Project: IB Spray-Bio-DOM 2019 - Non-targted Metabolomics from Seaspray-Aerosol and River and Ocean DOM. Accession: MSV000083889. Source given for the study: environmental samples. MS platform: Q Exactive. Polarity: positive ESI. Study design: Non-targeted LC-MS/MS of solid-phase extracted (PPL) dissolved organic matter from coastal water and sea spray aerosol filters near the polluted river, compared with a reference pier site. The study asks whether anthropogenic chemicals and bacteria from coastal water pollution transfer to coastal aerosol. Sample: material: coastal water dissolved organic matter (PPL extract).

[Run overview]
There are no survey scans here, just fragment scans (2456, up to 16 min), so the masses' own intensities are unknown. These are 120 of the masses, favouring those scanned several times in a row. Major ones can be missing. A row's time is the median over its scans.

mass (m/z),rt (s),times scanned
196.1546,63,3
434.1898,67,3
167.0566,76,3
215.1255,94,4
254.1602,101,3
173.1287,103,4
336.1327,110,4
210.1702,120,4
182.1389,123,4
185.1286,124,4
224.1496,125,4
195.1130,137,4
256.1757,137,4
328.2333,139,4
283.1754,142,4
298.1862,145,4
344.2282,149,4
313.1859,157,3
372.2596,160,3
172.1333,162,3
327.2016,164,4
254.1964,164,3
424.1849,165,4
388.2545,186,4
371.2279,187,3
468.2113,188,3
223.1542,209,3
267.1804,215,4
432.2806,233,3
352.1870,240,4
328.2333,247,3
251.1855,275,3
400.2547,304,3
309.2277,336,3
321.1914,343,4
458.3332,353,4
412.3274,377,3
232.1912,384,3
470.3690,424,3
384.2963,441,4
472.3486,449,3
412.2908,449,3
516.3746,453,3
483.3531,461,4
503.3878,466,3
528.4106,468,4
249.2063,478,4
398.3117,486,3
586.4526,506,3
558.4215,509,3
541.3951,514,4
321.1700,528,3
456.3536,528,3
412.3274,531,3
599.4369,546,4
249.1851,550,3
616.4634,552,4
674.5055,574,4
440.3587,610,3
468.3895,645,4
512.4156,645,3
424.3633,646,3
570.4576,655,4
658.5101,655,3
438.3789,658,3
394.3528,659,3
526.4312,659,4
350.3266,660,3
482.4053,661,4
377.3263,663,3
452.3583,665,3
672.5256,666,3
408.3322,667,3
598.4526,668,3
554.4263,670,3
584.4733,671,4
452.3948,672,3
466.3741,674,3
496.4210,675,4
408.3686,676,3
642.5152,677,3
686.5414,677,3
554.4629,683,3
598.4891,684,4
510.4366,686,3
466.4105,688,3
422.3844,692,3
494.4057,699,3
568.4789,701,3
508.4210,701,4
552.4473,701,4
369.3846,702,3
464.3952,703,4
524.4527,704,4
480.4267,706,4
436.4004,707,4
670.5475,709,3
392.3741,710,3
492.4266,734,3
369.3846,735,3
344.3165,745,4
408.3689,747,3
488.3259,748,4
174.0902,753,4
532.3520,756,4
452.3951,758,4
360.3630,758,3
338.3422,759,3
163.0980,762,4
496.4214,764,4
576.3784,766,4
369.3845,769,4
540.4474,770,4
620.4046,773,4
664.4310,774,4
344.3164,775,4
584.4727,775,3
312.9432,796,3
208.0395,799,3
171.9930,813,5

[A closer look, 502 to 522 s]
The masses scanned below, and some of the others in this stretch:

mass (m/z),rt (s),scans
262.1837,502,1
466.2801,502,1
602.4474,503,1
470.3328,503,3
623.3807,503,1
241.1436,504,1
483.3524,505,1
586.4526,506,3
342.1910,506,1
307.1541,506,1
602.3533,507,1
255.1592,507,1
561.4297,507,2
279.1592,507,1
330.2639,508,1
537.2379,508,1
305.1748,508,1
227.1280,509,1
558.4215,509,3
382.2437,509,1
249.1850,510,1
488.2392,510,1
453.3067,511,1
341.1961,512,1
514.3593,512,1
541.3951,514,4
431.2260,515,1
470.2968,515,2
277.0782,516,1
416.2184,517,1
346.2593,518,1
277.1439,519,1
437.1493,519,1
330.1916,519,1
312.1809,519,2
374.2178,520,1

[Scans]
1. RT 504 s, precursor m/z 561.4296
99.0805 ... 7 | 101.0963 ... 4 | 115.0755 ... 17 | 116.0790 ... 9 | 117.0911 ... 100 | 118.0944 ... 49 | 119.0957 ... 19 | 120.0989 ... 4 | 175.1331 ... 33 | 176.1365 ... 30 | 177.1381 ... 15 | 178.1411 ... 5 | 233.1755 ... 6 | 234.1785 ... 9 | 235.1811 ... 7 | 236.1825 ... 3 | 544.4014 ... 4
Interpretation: Fragments with one fitting formula: 117.0911 C6H13O2+, 115.0755 C6H11O2+, 99.0805 C6H11O+. No formula scored well. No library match.

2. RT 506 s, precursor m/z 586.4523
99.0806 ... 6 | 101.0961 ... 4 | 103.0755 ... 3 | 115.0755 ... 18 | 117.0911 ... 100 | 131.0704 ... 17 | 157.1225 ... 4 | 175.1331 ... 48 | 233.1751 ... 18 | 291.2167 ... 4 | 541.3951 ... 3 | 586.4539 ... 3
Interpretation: Likely formula C29H60O10 ([M+NH4]+, ion C29H64NO10+). (p = 0.87). Likely class: Organooxygen compounds.
Structure candidates for C29H60O10 [M+NH4]+, most likely first: CCOCC(C)OCC(C)OCC(C)OCC(C)OCC(C)OCC(C)OCC(C)OCC(C)OCC(C)O: 0.35 | CCOC(C)COC(C)COC(C)COC(C)COC(C)COC(C)COC(C)COC(C)COC(C)CO: 0.27 | other: 0.38
Annotated peaks: 586.4539: C29H64NO10+ (precursor) | 291.2167: C15H31O5+ | 233.1751: C12H25O4+ | 175.1331: C9H19O3+ | 131.0704: C6H11O3+ | 117.0911: C6H13O2+ | 115.0755: C6H11O2+ | 101.0961: C6H13O+ | 99.0806: C6H11O+

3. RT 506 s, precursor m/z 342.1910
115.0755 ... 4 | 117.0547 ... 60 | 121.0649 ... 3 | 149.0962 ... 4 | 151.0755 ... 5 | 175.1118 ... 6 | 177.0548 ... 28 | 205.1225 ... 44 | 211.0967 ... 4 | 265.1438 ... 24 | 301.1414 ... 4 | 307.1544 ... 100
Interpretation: Likely formula C17H24O6 ([M+NH4]+, ion C17H28NO6+). (p = 0.99).
Annotated peaks: 307.1544: C17H23O5+ (loss of H2O + NH3) | 265.1438: C15H21O4+ (loss of C2H7NO2) | 205.1225: C13H17O2+ | 177.0548: C10H9O3+ | 175.1118: C12H15O+ | 151.0755: C9H11O2+ | 117.0547: C5H9O3+

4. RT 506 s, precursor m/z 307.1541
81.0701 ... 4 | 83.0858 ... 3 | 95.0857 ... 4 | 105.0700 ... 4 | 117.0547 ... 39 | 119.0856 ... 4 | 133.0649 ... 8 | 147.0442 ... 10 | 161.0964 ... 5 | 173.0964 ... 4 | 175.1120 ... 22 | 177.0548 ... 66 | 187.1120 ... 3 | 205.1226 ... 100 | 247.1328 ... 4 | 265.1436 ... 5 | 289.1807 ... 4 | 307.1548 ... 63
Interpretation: Comes out with scan 3, and together they fit one molecule, C17H24O6, as [M+NH4]+ there and [M+H-H2O]+ here. That would make the ion C17H23O5+.
Annotated peaks: 307.1548: C17H23O5+ (precursor) | 265.1436: C15H21O4+ (loss of C2H2O) | 247.1328: C15H19O3+ (loss of C2H4O2) | 205.1226: C13H17O2+ | 177.0548: C10H9O3+ | 175.1120: C12H15O+ | 161.0964: C11H13O+ | 147.0442: C9H7O2+ | 133.0649: C9H9O+ | 117.0547: C5H9O3+ | 95.0857: C7H11+

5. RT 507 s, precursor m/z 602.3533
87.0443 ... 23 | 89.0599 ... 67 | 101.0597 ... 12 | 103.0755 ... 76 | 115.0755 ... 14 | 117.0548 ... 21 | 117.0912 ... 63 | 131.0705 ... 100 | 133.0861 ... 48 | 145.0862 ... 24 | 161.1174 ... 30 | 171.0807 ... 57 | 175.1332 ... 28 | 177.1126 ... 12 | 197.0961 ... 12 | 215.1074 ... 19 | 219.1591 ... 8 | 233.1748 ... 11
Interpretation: Ion formula probably C30H52NO11+. (p = 0.57).
Annotated peaks: 233.1748: C12H25O4+ | 219.1591: C11H23O4+ | 215.1074: C14H15O2+ | 197.0961: C14H13O+ | 177.1126: C8H17O4+ | 175.1332: C9H19O3+ | 171.0807: C12H11O+ | 161.1174: C8H17O3+ | 145.0862: C7H13O3+ | 131.0705: C6H11O3+ | 117.0912: C6H13O2+ | 117.0548: C5H9O3+ | 115.0755: C6H11O2+ | 103.0755: C5H11O2+ | 101.0597: C5H9O2+ | 89.0599: C4H9O2+ | 87.0443: C4H7O2+

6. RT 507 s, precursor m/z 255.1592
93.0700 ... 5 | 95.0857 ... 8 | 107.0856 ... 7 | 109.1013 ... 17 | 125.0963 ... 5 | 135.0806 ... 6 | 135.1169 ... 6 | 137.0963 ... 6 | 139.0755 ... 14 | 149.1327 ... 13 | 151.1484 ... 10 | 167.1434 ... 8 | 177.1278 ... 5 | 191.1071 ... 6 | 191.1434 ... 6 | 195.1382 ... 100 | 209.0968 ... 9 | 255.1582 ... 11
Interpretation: Composition C14H23O4+; not identified further. (p = 0.99).
Annotated peaks: 255.1582: C14H23O4+ (precursor) | 195.1382: C12H19O2+ (loss of C2H4O2) | 191.1434: C13H19O+ (loss of CH2O2 + H2O) | 191.1071: C12H15O2+ | 177.1278: C12H17O+ (loss of C2H6O3) | 167.1434: C11H19O+ (loss of C3H4O3) | 151.1484: C11H19+ | 149.1327: C11H17+ | 139.0755: C8H11O2+ | 137.0963: C9H13O+ | 135.1169: C10H15+ | 135.0806: C9H11O+ | 125.0963: C8H13O+ | 109.1013: C8H13+ | 107.0856: C8H11+ | 95.0857: C7H11+ | 93.0700: C7H9+

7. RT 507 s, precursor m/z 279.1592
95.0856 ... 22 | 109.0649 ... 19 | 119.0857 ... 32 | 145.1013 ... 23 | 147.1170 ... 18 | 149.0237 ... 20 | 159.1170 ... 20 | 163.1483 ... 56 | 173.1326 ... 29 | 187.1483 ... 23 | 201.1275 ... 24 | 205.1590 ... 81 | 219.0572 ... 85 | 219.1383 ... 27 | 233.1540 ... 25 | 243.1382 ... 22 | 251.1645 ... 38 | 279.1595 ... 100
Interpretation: Likely formula C16H22O4 ([M+H]+, ion C16H23O4+). (p = 0.83).
Annotated peaks: 279.1595: C16H23O4+ (precursor) | 251.1645: C15H23O3+ (loss of CO) | 243.1382: C16H19O2+ (loss of 2 H2O) | 233.1540: C15H21O2+ (loss of CH2O2) | 219.1383: C14H19O2+ (loss of C2H4O2) | 205.1590: C14H21O+ (loss of C2H2O3) | 201.1275: C14H17O+ (loss of C2H6O3) | 187.1483: C14H19+ (loss of C2H4O4) | 173.1326: C13H17+ | 163.1483: C12H19+ | 159.1170: C12H15+ | 149.0237: C8H5O3+ | 147.1170: C11H15+ | 145.1013: C11H13+ | 119.0857: C9H11+ | 109.0649: C7H9O+ | 95.0856: C7H11+

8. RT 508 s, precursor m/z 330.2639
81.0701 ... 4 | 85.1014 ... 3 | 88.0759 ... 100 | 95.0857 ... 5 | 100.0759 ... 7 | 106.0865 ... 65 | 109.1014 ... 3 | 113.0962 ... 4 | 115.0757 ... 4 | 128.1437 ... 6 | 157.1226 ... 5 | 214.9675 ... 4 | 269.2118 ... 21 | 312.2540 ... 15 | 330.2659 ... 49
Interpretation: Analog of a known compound (O=C(CCCCCCCCCO)N(CCO)CCO); mass difference +54.0470, +C4H6. 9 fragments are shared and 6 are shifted. Ion C18H36NO4+, neutral C18H35NO4. The formula is firmer than the structure.
Annotated peaks: 330.2659: C18H36NO4+ (precursor) | 312.2540: C18H34NO3+ (loss of H2O) | 269.2118: C16H29O3+ (loss of C2H7NO) | 109.1014: C8H13+ | 106.0865: C4H12NO2+ | 100.0759: C5H10NO+ | 95.0857: C7H11+ | 88.0759: C4H10NO+ | 81.0701: C6H9+

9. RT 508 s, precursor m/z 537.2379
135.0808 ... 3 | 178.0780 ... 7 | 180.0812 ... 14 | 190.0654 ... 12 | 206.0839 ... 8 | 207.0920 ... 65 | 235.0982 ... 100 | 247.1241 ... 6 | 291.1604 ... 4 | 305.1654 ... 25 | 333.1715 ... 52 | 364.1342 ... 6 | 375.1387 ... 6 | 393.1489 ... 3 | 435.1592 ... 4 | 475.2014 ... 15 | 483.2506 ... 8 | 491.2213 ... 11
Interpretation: Formula candidates: C25H37N4O7S+, score 0.11. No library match.

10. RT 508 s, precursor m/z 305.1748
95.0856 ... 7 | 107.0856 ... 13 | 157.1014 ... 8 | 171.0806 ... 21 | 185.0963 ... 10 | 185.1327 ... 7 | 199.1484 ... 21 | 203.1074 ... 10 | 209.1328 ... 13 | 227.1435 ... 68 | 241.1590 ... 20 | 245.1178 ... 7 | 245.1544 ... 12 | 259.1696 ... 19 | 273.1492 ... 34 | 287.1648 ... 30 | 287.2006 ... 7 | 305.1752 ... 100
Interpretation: Composition C18H25O4+; not identified further. (p = 1.00).
Annotated peaks: 305.1752: C18H25O4+ (precursor) | 287.1648: C18H23O3+ (loss of H2O) | 273.1492: C17H21O3+ (loss of CH4O) | 259.1696: C17H23O2+ (loss of CH2O2) | 245.1544: C16H21O2+ (loss of C2H4O2) | 245.1178: C15H17O3+ (loss of C3H8O) | 241.1590: C17H21O+ (loss of CH2O2 + H2O) | 227.1435: C16H19O+ (loss of C2H6O3) | 209.1328: C16H17+ | 203.1074: C13H15O2+ | 199.1484: C15H19+ | 185.1327: C14H17+ | 185.0963: C13H13O+ | 171.0806: C12H11O+ | 157.1014: C12H13+ | 107.0856: C8H11+ | 95.0856: C7H11+

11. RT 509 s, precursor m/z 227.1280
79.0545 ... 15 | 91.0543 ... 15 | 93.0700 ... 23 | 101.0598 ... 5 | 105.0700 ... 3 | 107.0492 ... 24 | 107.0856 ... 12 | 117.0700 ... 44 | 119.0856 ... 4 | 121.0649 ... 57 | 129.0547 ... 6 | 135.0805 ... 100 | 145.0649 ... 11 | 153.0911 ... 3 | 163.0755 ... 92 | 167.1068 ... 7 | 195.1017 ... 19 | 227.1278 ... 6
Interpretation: Likely formula C12H18O4 ([M+H]+, ion C12H19O4+). (p = 0.94).
Structure candidates for C12H18O4 [M+H]+, most likely first: dimethyl deca-2,4-dienedioate, COC(=O)C=CC=CCCCCC(=O)OC: 0.30 | dimethyl 2-[(4E)-hepta-4,6-dienyl]propanedioate, C=CC=CCCCC(C(=O)OC)C(=O)OC: 0.03 | other: 0.67
Annotated peaks: 227.1278: C12H19O4+ (precursor) | 195.1017: C11H15O3+ (loss of CH4O) | 167.1068: C10H15O2+ (loss of C2H4O2) | 163.0755: C10H11O2+ | 145.0649: C10H9O+ | 135.0805: C9H11O+ (loss of C3H8O3) | 129.0547: C6H9O3+ (loss of C6H10O) | 121.0649: C8H9O+ | 119.0856: C9H11+ | 117.0700: C9H9+ | 107.0856: C8H11+ | 107.0492: C7H7O+ | 101.0598: C5H9O2+ | 93.0700: C7H9+ | 91.0543: C7H7+ | 79.0545: C6H7+

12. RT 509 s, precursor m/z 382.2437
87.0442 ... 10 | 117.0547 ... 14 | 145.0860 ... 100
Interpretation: Likely formula C17H32O8 ([M+NH4]+, ion C17H36NO8+). (p = 0.89).
Annotated peaks: 145.0860: C7H13O3+ | 117.0547: C5H9O3+ | 87.0442: C4H7O2+

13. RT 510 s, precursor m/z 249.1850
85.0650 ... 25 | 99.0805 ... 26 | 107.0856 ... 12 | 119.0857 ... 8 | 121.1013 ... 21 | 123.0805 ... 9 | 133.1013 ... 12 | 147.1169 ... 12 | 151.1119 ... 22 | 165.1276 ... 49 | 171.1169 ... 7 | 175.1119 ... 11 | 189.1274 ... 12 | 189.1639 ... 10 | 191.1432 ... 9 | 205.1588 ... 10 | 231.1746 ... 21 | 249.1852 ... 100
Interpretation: Composition C16H25O2+; not identified further. (p = 0.99).
Annotated peaks: 249.1852: C16H25O2+ (precursor) | 231.1746: C16H23O+ (loss of H2O) | 205.1588: C14H21O+ (loss of C2H4O) | 191.1432: C13H19O+ (loss of C3H6O) | 189.1639: C14H21+ (loss of C2H4O2) | 189.1274: C13H17O+ (loss of C3H8O) | 175.1119: C12H15O+ (loss of C4H10O) | 171.1169: C13H15+ | 165.1276: C11H17O+ (loss of C5H8O) | 151.1119: C10H15O+ (loss of C6H10O) | 147.1169: C11H15+ | 123.0805: C8H11O+ | 121.1013: C9H13+ | 119.0857: C9H11+ | 107.0856: C8H11+ | 99.0805: C6H11O+ | 85.0650: C5H9O+

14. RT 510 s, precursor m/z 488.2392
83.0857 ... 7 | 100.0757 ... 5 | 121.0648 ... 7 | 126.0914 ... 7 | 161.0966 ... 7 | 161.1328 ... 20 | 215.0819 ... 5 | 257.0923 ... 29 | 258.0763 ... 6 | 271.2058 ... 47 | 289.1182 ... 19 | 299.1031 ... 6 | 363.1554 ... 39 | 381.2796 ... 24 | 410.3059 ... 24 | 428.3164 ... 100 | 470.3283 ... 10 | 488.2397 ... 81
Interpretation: Fragments with one fitting formula: 161.1328 C12H17+, 126.0914 C7H12NO+, 121.0648 C8H9O+, 83.0857 C6H11+. No formula scored well. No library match.

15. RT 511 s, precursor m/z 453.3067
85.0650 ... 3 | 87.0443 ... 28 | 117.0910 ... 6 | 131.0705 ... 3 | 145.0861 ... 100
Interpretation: Ion formula probably C22H45O9+. (p = 0.53).
Annotated peaks: 145.0861: C7H13O3+ | 117.0910: C6H13O2+ | 87.0443: C4H7O2+

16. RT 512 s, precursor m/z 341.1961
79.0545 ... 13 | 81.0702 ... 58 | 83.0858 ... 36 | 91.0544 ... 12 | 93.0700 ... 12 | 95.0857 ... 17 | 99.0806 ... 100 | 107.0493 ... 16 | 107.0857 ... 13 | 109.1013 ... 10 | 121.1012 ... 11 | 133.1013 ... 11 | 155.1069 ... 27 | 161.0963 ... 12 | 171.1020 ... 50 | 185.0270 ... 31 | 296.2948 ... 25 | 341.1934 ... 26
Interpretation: Ion formula probably C18H29O6+. (p = 0.82).
Annotated peaks: 341.1934: C18H29O6+ (precursor) | 171.1020: C9H15O3+ | 161.0963: C11H13O+ | 155.1069: C9H15O2+ | 121.1012: C9H13+ | 109.1013: C8H13+ | 107.0857: C8H11+ | 107.0493: C7H7O+ | 99.0806: C6H11O+ | 95.0857: C7H11+ | 93.0700: C7H9+ | 91.0544: C7H7+ | 83.0858: C6H11+ | 81.0702: C6H9+ | 79.0545: C6H7+

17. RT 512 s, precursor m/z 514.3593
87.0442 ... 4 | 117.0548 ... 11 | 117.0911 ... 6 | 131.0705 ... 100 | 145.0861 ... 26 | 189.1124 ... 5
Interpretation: Likely formula C24H48O10 ([M+NH4]+, ion C24H52NO10+). (p = 0.94). Likely class: Organooxygen compounds.
Structure candidates for C24H48O10 [M+NH4]+, most likely first: CC(O)COC(C)COC(C)COC(C)COC(C)COC(C)COC(C)COC(C)C(=O)O (in silico): 0.13 | CC(O)COC(C)COC(C)COC(C)COC(C)COC(C)COC(C)COCCC(=O)O: 0.10 | CC(O)COC(C)COC(C)COC(C)C(=O)OC(C)COC(C)COC(C)COC(C)CO: 0.04 | other: 0.73
Annotated peaks: 189.1124: C9H17O4+ | 145.0861: C7H13O3+ | 131.0705: C6H11O3+ | 117.0911: C6H13O2+ | 117.0548: C5H9O3+ | 87.0442: C4H7O2+

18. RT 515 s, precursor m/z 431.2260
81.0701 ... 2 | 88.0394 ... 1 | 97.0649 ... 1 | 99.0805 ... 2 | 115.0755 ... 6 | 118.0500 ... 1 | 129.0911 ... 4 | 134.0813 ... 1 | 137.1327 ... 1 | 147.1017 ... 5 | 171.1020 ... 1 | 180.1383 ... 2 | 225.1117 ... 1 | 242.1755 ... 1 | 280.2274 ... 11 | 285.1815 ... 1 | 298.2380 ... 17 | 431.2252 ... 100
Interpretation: Ion formula probably C19H36NaO9+. Another ion of the same compound would help confirm this.

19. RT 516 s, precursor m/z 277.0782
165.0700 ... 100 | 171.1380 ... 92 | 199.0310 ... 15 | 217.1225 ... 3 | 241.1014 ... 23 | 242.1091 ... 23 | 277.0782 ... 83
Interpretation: Composition C19H14Cl+; not identified further. (p = 0.99).
Annotated peaks: 277.0782: C19H14Cl+ (precursor) | 242.1091: C19H14+• | 241.1014: C19H13+ (loss of HCl) | 199.0310: C13H8Cl+ (loss of C6H6) | 165.0700: C13H9+

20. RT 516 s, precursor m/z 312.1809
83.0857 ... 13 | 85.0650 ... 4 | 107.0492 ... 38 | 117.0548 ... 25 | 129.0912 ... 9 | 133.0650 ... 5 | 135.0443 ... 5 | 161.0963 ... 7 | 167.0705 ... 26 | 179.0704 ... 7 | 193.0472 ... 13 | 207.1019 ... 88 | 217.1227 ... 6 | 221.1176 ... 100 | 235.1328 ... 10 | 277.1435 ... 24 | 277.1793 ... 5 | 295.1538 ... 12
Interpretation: Composition C16H26NO5+; not identified further. (p = 0.99).
Annotated peaks: 295.1538: C16H23O5+ (loss of NH3) | 277.1435: C16H21O4+ (loss of H2O + NH3) | 235.1328: C14H19O3+ (loss of C2H7NO2) | 221.1176: C13H17O3+ (loss of C3H9NO2) | 217.1227: C14H17O2+ | 207.1019: C12H15O3+ | 179.0704: C10H11O3+ | 167.0705: C9H11O3+ | 161.0963: C11H13O+ | 135.0443: C8H7O2+ | 133.0650: C9H9O+ | 129.0912: C7H13O2+ | 117.0548: C5H9O3+ | 107.0492: C7H7O+ | 85.0650: C5H9O+ | 83.0857: C6H11+

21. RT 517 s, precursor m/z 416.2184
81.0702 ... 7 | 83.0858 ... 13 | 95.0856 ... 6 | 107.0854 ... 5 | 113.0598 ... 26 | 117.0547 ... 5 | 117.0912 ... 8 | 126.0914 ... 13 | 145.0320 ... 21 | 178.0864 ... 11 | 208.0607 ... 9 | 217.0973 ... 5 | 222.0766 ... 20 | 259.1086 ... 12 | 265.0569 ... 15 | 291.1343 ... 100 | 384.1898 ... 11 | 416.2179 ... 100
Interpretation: Likely formula C22H29N3O5 ([M+H]+, ion C22H30N3O5+). (p = 0.74).
Annotated peaks: 416.2179: C22H30N3O5+ (precursor) | 291.1343: C15H19N2O4+ | 259.1086: C14H15N2O3+ | 222.0766: C11H12NO4+ | 217.0973: C12H13N2O2+ | 208.0607: C10H10NO4+ | 178.0864: C10H12NO2+ | 126.0914: C7H12NO+ | 117.0912: C6H13O2+ | 117.0547: C5H9O3+ | 113.0598: C6H9O2+ | 107.0854: C8H11+ | 95.0856: C7H11+ | 83.0858: C6H11+ | 81.0702: C6H9+

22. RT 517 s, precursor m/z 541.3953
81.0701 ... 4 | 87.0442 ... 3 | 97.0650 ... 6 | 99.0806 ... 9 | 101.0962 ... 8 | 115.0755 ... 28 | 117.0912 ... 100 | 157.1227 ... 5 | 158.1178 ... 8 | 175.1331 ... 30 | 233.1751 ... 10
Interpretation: [M+H]+ of C27H56O10; best candidate, uncertain: PPG (9), CC(O)COC(C)COC(C)COC(C)COC(C)COC(C)COC(C)COC(C)COC(C)CO. (p = 0.67). Likely class: Organooxygen compounds.
Structure candidates for C27H56O10 [M+H]+, most likely first: PPG (9), CC(O)COC(C)COC(C)COC(C)COC(C)COC(C)COC(C)COC(C)COC(C)CO: 0.67 | other: 0.33
Annotated peaks: 233.1751: C12H25O4+ | 175.1331: C9H19O3+ | 157.1227: C9H17O2+ | 117.0912: C6H13O2+ | 115.0755: C6H11O2+ | 101.0962: C6H13O+ | 99.0806: C6H11O+ | 97.0650: C6H9O+

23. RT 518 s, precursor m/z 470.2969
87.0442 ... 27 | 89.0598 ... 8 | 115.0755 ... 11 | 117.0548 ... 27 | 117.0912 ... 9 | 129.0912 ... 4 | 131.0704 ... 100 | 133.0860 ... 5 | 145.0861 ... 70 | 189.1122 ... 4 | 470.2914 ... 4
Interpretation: Likely formula C21H40O10 ([M+NH4]+, ion C21H44NO10+). (p = 0.84).
Structure candidates for C21H40O10 [M+NH4]+, most likely first: C=COCCOCCOCCOCCOCCOCCOCCOCCC(=O)OCC: 0.19 | other: 0.81
Annotated peaks: 470.2914: C21H44NO10+ (precursor) | 189.1122: C9H17O4+ | 145.0861: C7H13O3+ | 131.0704: C6H11O3+ | 117.0912: C6H13O2+ | 117.0548: C5H9O3+ | 115.0755: C6H11O2+ | 89.0598: C4H9O2+ | 87.0442: C4H7O2+

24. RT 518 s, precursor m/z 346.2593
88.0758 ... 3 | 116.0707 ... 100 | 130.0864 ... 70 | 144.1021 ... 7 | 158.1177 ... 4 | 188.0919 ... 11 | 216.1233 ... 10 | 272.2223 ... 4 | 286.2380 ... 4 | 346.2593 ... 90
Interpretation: Ion formula probably C18H36NO5+. (p = 0.61).
Annotated peaks: 346.2593: C18H36NO5+ (precursor) | 272.2223: C15H30NO3+ (loss of C3H6O2) | 216.1233: C10H18NO4+ | 188.0919: C8H14NO4+ | 144.1021: C7H14NO2+ | 130.0864: C6H12NO2+ | 116.0707: C5H10NO2+

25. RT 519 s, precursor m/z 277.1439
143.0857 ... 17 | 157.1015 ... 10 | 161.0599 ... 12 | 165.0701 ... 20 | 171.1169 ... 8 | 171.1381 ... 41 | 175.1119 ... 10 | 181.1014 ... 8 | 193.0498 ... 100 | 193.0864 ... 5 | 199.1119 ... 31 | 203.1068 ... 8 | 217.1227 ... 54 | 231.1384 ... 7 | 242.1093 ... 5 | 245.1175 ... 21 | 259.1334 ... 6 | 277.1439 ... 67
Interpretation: Composition C16H21O4+; not identified further. (p = 0.99).
Annotated peaks: 277.1439: C16H21O4+ (precursor) | 259.1334: C16H19O3+ (loss of H2O) | 245.1175: C15H17O3+ (loss of CH4O) | 231.1384: C15H19O2+ (loss of CH2O2) | 217.1227: C14H17O2+ (loss of C2H4O2) | 203.1068: C13H15O2+ (loss of C3H6O2) | 199.1119: C14H15O+ (loss of C2H6O3) | 193.0864: C11H13O3+ (loss of C5H8O) | 193.0498: C10H9O4+ (loss of C6H12) | 181.1014: C14H13+ | 175.1119: C12H15O+ | 171.1169: C13H15+ | 165.0701: C13H9+ | 161.0599: C10H9O2+ | 157.1015: C12H13+ | 143.0857: C11H11+

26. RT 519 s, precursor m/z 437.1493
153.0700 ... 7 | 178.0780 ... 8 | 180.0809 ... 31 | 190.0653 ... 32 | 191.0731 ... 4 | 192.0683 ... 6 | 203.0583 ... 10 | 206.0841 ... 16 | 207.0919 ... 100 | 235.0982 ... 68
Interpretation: C22H21ClN6O2, seen as [M+H]+. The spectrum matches Losartan carboxylic acid, CCCCc1nc(Cl)c(C(=O)O)n1Cc1ccc(-c2ccccc2-c2nn[nH]n2)cc1 (MSI level 2).
Annotated peaks: 235.0982: C14H11N4+ from *Cc1ccc(-c2ccccc2-c2nn[nH]n2)cc1 | 207.0919: C14H11N2+ | 206.0841: C14H10N2+• | 203.0583: C8H12ClN2O2+ from *n1c(CCCC)nc(Cl)c1C(=O)O | 190.0653: C14H8N+ | 180.0809: C13H10N+ | 153.0700: C12H9+

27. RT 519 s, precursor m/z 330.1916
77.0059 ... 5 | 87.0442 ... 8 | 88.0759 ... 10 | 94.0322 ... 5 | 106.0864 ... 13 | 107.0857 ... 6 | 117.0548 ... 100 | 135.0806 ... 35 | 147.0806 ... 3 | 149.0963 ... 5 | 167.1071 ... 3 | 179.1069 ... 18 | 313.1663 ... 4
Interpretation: Composition C16H28NO6+; not identified further. (p = 1.00).
Annotated peaks: 179.1069: C11H15O2+ | 149.0963: C10H13O+ | 135.0806: C9H11O+ | 117.0548: C5H9O3+ | 107.0857: C8H11+ | 87.0442: C4H7O2+

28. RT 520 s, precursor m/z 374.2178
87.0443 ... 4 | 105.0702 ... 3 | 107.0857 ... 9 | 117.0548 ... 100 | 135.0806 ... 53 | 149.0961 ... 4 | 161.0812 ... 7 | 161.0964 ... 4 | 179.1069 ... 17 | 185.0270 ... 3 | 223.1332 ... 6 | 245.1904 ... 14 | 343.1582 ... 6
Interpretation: Likely formula C18H28O7 ([M+NH4]+, ion C18H32NO7+). (p = 0.97).
Annotated peaks: 245.1904: C17H25O+ | 223.1332: C13H19O3+ | 179.1069: C11H15O2+ | 161.0812: C7H13O4+ | 149.0961: C10H13O+ | 135.0806: C9H11O+ | 117.0548: C5H9O3+ | 107.0857: C8H11+ | 87.0443: C4H7O2+

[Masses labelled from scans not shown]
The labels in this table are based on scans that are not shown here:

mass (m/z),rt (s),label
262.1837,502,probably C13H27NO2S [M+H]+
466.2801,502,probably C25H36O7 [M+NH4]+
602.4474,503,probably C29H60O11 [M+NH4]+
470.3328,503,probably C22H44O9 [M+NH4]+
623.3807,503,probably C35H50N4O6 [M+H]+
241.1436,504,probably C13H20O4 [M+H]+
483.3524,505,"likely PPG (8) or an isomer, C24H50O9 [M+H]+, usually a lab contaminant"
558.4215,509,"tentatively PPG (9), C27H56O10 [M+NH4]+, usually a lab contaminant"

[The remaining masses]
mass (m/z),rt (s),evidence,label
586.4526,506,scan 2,probably C29H60O10 [M+NH4]+
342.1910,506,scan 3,probably C17H24O6 [M+NH4]+
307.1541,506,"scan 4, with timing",probably [M+H-H2O]+ of the molecule that gives 342.1910 (C17H24O6)
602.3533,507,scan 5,tentatively C30H52NO11+
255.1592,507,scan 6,C14H23O4+
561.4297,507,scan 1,unknown
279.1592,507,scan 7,probably C16H22O4 [M+H]+
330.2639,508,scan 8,C18H36NO4+
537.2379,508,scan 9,unknown
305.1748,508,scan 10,C18H25O4+
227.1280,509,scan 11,probably C12H18O4 [M+H]+
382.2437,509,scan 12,probably C17H32O8 [M+NH4]+
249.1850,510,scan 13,C16H25O2+
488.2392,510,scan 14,unknown
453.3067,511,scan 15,tentatively C22H45O9+
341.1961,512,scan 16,tentatively C18H29O6+
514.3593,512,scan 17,probably C24H48O10 [M+NH4]+
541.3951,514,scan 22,"tentatively PPG (9), C27H56O10 [M+H]+, usually a lab contaminant"
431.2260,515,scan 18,tentatively C19H36NaO9+
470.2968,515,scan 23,probably C21H40O10 [M+NH4]+
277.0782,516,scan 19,C19H14Cl+
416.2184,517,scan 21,probably C22H29N3O5 [M+H]+
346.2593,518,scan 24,tentatively C18H36NO5+
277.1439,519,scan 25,C16H21O4+
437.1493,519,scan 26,"putatively Losartan carboxylic acid, C22H21ClN6O2 [M+H]+"
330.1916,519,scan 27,C16H28NO6+
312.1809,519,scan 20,C16H26NO5+
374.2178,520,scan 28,probably C18H28O7 [M+NH4]+

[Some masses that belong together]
- At 506 s, 2 masses probably come from one molecule, C17H24O6: 342.1910 [M+NH4]+ and 307.1541 [M+H-H2O]+.